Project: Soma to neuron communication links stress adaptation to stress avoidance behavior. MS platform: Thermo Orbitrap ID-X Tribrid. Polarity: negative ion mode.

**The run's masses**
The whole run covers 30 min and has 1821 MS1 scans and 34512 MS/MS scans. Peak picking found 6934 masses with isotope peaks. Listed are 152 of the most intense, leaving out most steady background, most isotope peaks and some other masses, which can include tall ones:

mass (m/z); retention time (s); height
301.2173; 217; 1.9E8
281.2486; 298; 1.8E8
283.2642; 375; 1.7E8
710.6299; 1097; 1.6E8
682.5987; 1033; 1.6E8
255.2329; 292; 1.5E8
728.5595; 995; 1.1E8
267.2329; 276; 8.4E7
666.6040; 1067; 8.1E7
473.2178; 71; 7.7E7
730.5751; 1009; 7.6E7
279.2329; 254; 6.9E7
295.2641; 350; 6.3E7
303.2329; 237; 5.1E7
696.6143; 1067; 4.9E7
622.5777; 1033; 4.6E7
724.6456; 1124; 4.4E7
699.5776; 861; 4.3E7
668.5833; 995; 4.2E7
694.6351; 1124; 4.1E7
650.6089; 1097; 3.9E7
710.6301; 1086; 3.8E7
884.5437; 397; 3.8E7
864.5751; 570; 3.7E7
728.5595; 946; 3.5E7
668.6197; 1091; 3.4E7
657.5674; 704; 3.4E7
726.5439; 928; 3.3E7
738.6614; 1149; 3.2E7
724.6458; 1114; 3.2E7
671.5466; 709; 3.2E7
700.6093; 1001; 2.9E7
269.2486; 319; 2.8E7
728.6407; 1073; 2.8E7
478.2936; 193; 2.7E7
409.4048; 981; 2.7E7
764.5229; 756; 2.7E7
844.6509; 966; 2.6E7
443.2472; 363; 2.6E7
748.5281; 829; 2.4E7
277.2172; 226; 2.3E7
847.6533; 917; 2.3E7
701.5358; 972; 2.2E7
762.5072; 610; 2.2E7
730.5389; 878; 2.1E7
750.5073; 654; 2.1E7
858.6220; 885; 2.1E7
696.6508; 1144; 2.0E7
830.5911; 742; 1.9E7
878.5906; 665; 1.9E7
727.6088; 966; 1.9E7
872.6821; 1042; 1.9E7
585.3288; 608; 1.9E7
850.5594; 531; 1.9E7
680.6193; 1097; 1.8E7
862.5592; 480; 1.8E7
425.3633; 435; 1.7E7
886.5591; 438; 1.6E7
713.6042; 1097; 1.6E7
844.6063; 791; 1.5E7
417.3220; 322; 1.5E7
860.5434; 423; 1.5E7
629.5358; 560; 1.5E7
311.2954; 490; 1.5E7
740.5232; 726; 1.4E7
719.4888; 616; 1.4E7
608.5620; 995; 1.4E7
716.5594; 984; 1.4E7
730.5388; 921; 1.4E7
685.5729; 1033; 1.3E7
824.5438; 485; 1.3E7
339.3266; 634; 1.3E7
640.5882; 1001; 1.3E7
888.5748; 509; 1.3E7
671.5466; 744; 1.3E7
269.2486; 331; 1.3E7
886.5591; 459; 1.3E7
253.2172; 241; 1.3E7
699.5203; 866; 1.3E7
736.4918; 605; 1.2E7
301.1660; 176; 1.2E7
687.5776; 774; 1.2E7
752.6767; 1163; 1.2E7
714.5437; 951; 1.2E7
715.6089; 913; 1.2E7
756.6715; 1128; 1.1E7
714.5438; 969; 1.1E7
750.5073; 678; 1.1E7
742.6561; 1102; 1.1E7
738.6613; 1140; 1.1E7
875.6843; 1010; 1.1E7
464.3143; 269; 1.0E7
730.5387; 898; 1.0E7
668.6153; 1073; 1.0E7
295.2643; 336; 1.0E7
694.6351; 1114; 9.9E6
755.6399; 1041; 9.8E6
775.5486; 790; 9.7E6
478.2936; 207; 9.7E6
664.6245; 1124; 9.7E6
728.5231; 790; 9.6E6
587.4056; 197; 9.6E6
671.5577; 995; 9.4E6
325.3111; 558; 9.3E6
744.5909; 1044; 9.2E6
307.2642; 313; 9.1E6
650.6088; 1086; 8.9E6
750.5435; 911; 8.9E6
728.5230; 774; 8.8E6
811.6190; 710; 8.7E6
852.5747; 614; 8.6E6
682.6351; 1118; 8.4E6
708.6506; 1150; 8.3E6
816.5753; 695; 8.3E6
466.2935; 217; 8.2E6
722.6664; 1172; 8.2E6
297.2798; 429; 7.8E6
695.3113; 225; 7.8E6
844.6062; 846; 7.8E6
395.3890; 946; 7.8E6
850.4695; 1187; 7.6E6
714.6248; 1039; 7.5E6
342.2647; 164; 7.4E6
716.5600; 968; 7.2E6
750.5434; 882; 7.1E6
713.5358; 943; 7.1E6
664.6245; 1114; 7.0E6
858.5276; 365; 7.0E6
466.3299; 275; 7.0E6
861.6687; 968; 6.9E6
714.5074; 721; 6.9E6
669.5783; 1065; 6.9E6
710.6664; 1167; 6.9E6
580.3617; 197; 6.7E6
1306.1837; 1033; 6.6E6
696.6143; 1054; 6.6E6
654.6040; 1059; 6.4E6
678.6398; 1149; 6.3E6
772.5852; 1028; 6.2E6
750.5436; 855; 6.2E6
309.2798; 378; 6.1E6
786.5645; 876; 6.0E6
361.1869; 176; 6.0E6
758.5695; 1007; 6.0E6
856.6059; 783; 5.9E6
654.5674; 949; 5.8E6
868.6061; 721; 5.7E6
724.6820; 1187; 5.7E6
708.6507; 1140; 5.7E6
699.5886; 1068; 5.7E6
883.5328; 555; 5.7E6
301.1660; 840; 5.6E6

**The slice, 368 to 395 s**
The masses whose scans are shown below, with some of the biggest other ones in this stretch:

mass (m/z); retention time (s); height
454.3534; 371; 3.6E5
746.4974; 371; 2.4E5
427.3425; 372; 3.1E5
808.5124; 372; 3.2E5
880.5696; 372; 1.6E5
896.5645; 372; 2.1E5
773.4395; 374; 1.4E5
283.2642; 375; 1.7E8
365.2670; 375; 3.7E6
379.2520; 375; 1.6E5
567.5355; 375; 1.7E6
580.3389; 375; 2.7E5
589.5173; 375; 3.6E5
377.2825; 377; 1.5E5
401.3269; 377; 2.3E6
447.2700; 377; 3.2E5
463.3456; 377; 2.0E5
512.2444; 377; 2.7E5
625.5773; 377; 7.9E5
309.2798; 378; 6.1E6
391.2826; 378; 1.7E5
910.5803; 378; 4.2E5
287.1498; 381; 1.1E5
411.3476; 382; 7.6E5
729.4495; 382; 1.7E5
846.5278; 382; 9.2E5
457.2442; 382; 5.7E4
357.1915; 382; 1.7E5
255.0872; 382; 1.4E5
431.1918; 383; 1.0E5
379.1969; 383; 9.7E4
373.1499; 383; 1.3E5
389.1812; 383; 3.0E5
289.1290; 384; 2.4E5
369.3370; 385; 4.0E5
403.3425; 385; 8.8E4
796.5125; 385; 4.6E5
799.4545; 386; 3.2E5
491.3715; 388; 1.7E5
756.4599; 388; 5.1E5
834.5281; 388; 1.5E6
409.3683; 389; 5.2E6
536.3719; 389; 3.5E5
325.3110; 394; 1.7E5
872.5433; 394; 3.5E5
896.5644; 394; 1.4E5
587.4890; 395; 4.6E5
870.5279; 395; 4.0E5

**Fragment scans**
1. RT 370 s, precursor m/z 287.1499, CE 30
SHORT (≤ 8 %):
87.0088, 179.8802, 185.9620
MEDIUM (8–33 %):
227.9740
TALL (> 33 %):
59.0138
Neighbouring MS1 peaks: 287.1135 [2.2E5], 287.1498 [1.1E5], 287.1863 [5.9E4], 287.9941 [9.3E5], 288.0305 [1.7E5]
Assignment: Best ion formula, uncertain: C14H23O6-. Confidence 0.57. The spectrum may be mixed.
Peaks: 87.0088 C3H3O3-; 59.0138 C2H3O2-

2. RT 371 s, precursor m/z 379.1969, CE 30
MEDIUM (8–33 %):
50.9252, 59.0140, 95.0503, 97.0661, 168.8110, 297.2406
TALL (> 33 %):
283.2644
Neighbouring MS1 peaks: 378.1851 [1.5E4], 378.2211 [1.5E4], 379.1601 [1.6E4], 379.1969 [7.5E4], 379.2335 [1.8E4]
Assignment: Best ion formula, uncertain: C17H31O9-. Another ion of the same compound would help confirm this. Some main peaks are unassigned, so the spectrum may be mixed.

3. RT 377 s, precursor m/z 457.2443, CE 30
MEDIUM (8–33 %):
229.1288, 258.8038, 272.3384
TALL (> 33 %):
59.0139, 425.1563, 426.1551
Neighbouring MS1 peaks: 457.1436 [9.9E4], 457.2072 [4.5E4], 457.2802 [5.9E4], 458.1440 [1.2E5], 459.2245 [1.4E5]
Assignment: Best ion formula, uncertain: C23H37O9-. Another ion of the same compound would help confirm this. Some main peaks are unassigned, so the spectrum may be mixed.

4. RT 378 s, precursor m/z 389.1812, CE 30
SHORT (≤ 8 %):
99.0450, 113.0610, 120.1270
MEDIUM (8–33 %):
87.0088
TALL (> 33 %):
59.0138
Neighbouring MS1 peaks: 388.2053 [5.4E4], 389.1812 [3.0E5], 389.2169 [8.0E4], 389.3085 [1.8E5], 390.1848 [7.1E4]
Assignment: The ion is C18H29O9-. Confidence 0.98.
Peaks: 113.0610 C6H9O2-; 99.0450 C5H7O2-; 87.0088 C3H3O3-; 59.0138 C2H3O2-

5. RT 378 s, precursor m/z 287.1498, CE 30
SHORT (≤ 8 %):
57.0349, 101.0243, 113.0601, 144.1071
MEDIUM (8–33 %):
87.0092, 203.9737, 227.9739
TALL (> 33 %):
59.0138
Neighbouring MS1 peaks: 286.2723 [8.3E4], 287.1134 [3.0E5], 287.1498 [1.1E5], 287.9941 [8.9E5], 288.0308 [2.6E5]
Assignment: Best ion formula, uncertain: C14H23O6-. Confidence 0.57. The spectrum may be mixed.
Peaks: 113.0601 C6H9O2- (loss of C8H14O4); 101.0243 C4H5O3- (loss of C10H18O3); 87.0092 C3H3O3-; 59.0138 C2H3O2-; 57.0349 C3H5O-

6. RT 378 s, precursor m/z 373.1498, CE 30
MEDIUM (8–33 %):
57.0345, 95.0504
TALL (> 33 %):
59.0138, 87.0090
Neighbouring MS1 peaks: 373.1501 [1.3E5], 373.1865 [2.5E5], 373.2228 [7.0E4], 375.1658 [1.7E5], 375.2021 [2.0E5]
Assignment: The ion is C17H25O9-. Confidence 0.96.
Peaks: 95.0504 C6H7O-; 87.0090 C3H3O3-; 59.0138 C2H3O2-; 57.0345 C3H5O-

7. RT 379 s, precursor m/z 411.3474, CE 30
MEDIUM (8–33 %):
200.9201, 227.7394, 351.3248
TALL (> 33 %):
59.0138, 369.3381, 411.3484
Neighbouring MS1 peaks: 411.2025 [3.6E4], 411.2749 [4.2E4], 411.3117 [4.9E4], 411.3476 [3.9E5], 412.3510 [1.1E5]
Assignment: The ion is C25H47O4-. Confidence 1.00. Class: Fatty Acyls.
Peaks: 411.3484 C25H47O4- precursor; 369.3381 C23H45O3- (loss of C2H2O); 59.0138 C2H3O2-

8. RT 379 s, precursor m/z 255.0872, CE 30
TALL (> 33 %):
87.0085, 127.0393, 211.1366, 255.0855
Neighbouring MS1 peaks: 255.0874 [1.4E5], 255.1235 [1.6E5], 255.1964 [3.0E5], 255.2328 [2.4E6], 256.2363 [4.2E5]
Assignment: The ion is C12H15O6-. Confidence 0.95.
Peaks: 255.0855 C12H15O6- precursor; 127.0393 C6H7O3- (loss of C6H8O3); 87.0085 C3H3O3- (loss of C9H12O3)

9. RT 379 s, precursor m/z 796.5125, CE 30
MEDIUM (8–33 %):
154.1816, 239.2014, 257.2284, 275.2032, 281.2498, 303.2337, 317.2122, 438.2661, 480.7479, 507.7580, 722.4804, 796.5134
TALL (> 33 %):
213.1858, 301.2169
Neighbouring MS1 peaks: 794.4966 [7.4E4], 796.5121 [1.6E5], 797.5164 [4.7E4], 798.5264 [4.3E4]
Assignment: PC 13:0_20:5, C41H72NO8P, [M+CH3COO]-; phosphatidylcholine by its class-specific fragments. Double-bond positions are not determined.
Peaks: 796.5134 C43H75NO10P- precursor; 317.2122 C20H29O3-; 303.2337 C20H31O2-; 301.2169 C20H29O2-; 257.2284 C19H29-; 239.2014 C15H27O2-; 213.1858 C13H25O2-

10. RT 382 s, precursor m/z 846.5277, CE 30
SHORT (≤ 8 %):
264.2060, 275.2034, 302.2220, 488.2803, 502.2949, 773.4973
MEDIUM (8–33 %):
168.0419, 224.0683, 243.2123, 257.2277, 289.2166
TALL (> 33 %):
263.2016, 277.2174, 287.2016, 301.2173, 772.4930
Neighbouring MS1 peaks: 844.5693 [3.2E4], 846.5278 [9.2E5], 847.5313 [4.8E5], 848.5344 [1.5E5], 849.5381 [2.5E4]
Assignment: PC 37:8, C45H74NO8P, [M+CH3COO]-; phosphatidylcholine by its class-specific fragments.
Peaks: 772.4930 C44H71NO8P- (loss of C3H6O2); 502.2949 C25H45NO7P-; 301.2173 C20H29O2-; 289.2166 C19H29O2-; 287.2016 C19H27O2-; 277.2174 C18H29O2-; 263.2016 C17H27O2-; 257.2277 C19H29-; 243.2123 C18H27-; 224.0683 C11H12O5-•; 168.0419 C8H8O4-•

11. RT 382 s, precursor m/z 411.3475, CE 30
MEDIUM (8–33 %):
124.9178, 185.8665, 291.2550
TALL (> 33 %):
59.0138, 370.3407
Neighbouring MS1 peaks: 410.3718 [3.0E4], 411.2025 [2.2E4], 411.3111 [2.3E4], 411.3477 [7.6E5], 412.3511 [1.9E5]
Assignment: The ion is C25H47O4-. Confidence 0.94.
Peaks: 291.2550 C16H35O4- (loss of C9H12); 59.0138 C2H3O2-

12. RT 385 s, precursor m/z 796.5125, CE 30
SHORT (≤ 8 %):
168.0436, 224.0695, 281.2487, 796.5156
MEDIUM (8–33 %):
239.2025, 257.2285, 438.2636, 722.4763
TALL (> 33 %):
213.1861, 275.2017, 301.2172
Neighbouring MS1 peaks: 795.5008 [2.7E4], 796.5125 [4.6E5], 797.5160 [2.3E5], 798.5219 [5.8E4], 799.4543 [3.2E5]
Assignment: Level 3: PC 13:0_20:5 | C41H72NO8P | [M+CH3COO]-.
Peaks: 796.5156 C43H75NO10P- precursor; 722.4763 C40H69NO8P- (loss of C3H6O2); 438.2636 C20H41NO7P-; 301.2172 C20H29O2-; 281.2487 C18H33O2-; 275.2017 C18H27O2-; 257.2285 C19H29-; 239.2025 C15H27O2-; 224.0695 C7H15NO5P-; 213.1861 C13H25O2-; 168.0436 C4H11NO4P-

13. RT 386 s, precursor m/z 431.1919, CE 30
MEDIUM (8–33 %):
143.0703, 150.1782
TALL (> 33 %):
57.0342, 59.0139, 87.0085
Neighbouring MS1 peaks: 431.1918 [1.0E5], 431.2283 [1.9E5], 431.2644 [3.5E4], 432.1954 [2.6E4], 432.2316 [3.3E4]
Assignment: The ion is C20H31O10-. Confidence 0.93.
Peaks: 87.0085 C3H3O3-; 59.0139 C2H3O2-; 57.0342 C3H5O-

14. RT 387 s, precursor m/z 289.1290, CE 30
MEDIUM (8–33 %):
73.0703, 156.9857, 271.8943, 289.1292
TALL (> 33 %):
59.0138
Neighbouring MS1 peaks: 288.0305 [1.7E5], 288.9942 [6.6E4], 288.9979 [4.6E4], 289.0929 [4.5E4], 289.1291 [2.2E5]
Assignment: Best ion formula, uncertain: C13H21O7-. Confidence 0.86. The spectrum may be mixed.
Peaks: 289.1292 C13H21O7- precursor; 59.0138 C2H3O2-

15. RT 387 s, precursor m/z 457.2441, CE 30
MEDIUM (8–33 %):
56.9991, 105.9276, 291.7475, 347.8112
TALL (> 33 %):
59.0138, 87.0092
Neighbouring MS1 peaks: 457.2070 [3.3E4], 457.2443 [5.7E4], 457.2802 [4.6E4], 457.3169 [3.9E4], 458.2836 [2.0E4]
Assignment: Best ion formula, uncertain: C23H37O9-. A better scan would help confirm this. Confidence 0.84. The spectrum may be mixed.
Peaks: 87.0092 C3H3O3-; 59.0138 C2H3O2-; 56.9991 C2HO2-

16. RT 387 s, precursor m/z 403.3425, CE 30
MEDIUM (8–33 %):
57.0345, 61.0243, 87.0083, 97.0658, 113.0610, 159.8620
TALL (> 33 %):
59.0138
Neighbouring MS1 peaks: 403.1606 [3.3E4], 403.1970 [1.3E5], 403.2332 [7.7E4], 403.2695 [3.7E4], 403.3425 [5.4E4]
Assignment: Formula candidates: C23H47O5- 0.95. Top candidate: [M-H]- of C23H48O5. Under C23H47O5-: assigned product ions: 113.0610 C6H9O2-, 97.0658 C6H9O-, 87.0083 C3H3O3-, 59.0138 C2H3O2-, 57.0345 C3H5O-. The spectrum may be mixed.

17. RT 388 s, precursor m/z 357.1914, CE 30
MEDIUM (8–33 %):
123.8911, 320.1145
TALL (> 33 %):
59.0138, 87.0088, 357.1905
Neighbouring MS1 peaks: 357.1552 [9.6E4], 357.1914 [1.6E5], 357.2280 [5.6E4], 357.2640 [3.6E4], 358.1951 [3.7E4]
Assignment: The ion is C18H29O7-. Confidence 0.92.
Peaks: 357.1905 C18H29O7- precursor; 87.0088 C3H3O3-; 59.0138 C2H3O2-

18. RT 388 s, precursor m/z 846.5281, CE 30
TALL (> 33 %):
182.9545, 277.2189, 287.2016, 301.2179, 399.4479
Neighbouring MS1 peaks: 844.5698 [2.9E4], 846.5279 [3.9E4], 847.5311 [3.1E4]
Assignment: Probably PC 38:8, C46H76NO8P, as [M+HCOO]-. Confidence 0.72.
Peaks: 301.2179 C20H29O2-; 287.2016 C19H27O2-

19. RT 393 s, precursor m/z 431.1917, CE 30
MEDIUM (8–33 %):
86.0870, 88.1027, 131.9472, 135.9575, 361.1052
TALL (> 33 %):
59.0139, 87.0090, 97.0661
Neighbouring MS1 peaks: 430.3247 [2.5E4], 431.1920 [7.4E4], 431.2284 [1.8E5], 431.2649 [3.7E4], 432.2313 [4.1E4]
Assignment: The ion is C20H31O10-. A better scan would help confirm this. Confidence 0.93. The spectrum may be mixed.
Peaks: 97.0661 C6H9O-; 87.0090 C3H3O3-; 59.0139 C2H3O2-

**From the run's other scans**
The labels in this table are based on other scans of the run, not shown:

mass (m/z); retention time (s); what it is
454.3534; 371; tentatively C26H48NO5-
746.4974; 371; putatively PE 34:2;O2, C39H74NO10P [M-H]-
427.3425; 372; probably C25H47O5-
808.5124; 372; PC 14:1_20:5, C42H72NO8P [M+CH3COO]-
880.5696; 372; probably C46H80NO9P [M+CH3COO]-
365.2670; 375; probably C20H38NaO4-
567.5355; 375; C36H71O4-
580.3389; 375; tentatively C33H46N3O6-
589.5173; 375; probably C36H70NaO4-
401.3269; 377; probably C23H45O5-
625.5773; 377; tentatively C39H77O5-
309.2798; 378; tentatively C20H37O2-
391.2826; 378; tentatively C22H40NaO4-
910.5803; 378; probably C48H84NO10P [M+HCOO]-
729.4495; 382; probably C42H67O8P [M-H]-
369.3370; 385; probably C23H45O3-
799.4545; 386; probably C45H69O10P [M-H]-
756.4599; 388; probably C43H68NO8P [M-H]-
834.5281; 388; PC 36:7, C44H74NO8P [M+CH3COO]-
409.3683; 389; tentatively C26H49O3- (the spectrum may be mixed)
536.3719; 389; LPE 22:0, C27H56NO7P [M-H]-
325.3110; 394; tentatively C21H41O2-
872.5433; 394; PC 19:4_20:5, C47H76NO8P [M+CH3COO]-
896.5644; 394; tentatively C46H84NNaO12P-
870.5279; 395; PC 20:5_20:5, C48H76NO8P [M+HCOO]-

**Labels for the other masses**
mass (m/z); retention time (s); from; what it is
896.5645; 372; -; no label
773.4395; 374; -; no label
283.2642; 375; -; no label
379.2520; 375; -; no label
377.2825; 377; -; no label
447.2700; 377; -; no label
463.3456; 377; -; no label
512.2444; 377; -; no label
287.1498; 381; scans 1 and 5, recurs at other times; tentatively C14H23O6- (the spectrum may be mixed) (perhaps background, or a peak's tail)
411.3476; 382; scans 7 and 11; C25H47O4-
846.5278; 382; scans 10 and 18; PC 37:8, C45H74NO8P [M+CH3COO]-
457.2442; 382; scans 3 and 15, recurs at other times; tentatively C23H37O9- (the spectrum may be mixed) (perhaps background, or a peak's tail)
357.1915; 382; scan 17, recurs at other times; C18H29O7- (perhaps background, or a peak's tail)
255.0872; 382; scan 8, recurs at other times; C12H15O6- (perhaps background, or a peak's tail)
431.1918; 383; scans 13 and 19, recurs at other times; C20H31O10- (perhaps background, or a peak's tail)
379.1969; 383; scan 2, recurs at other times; tentatively C17H31O9- (the spectrum may be mixed) (perhaps background, or a peak's tail)
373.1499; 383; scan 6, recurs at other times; C17H25O9- (perhaps background, or a peak's tail)
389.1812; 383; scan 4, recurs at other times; C18H29O9- (perhaps background, or a peak's tail)
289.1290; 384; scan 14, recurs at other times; tentatively C13H21O7- (the spectrum may be mixed) (perhaps background, or a peak's tail)
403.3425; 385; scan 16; no label
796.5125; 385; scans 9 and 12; PC 13:0_20:5, C41H72NO8P [M+CH3COO]-
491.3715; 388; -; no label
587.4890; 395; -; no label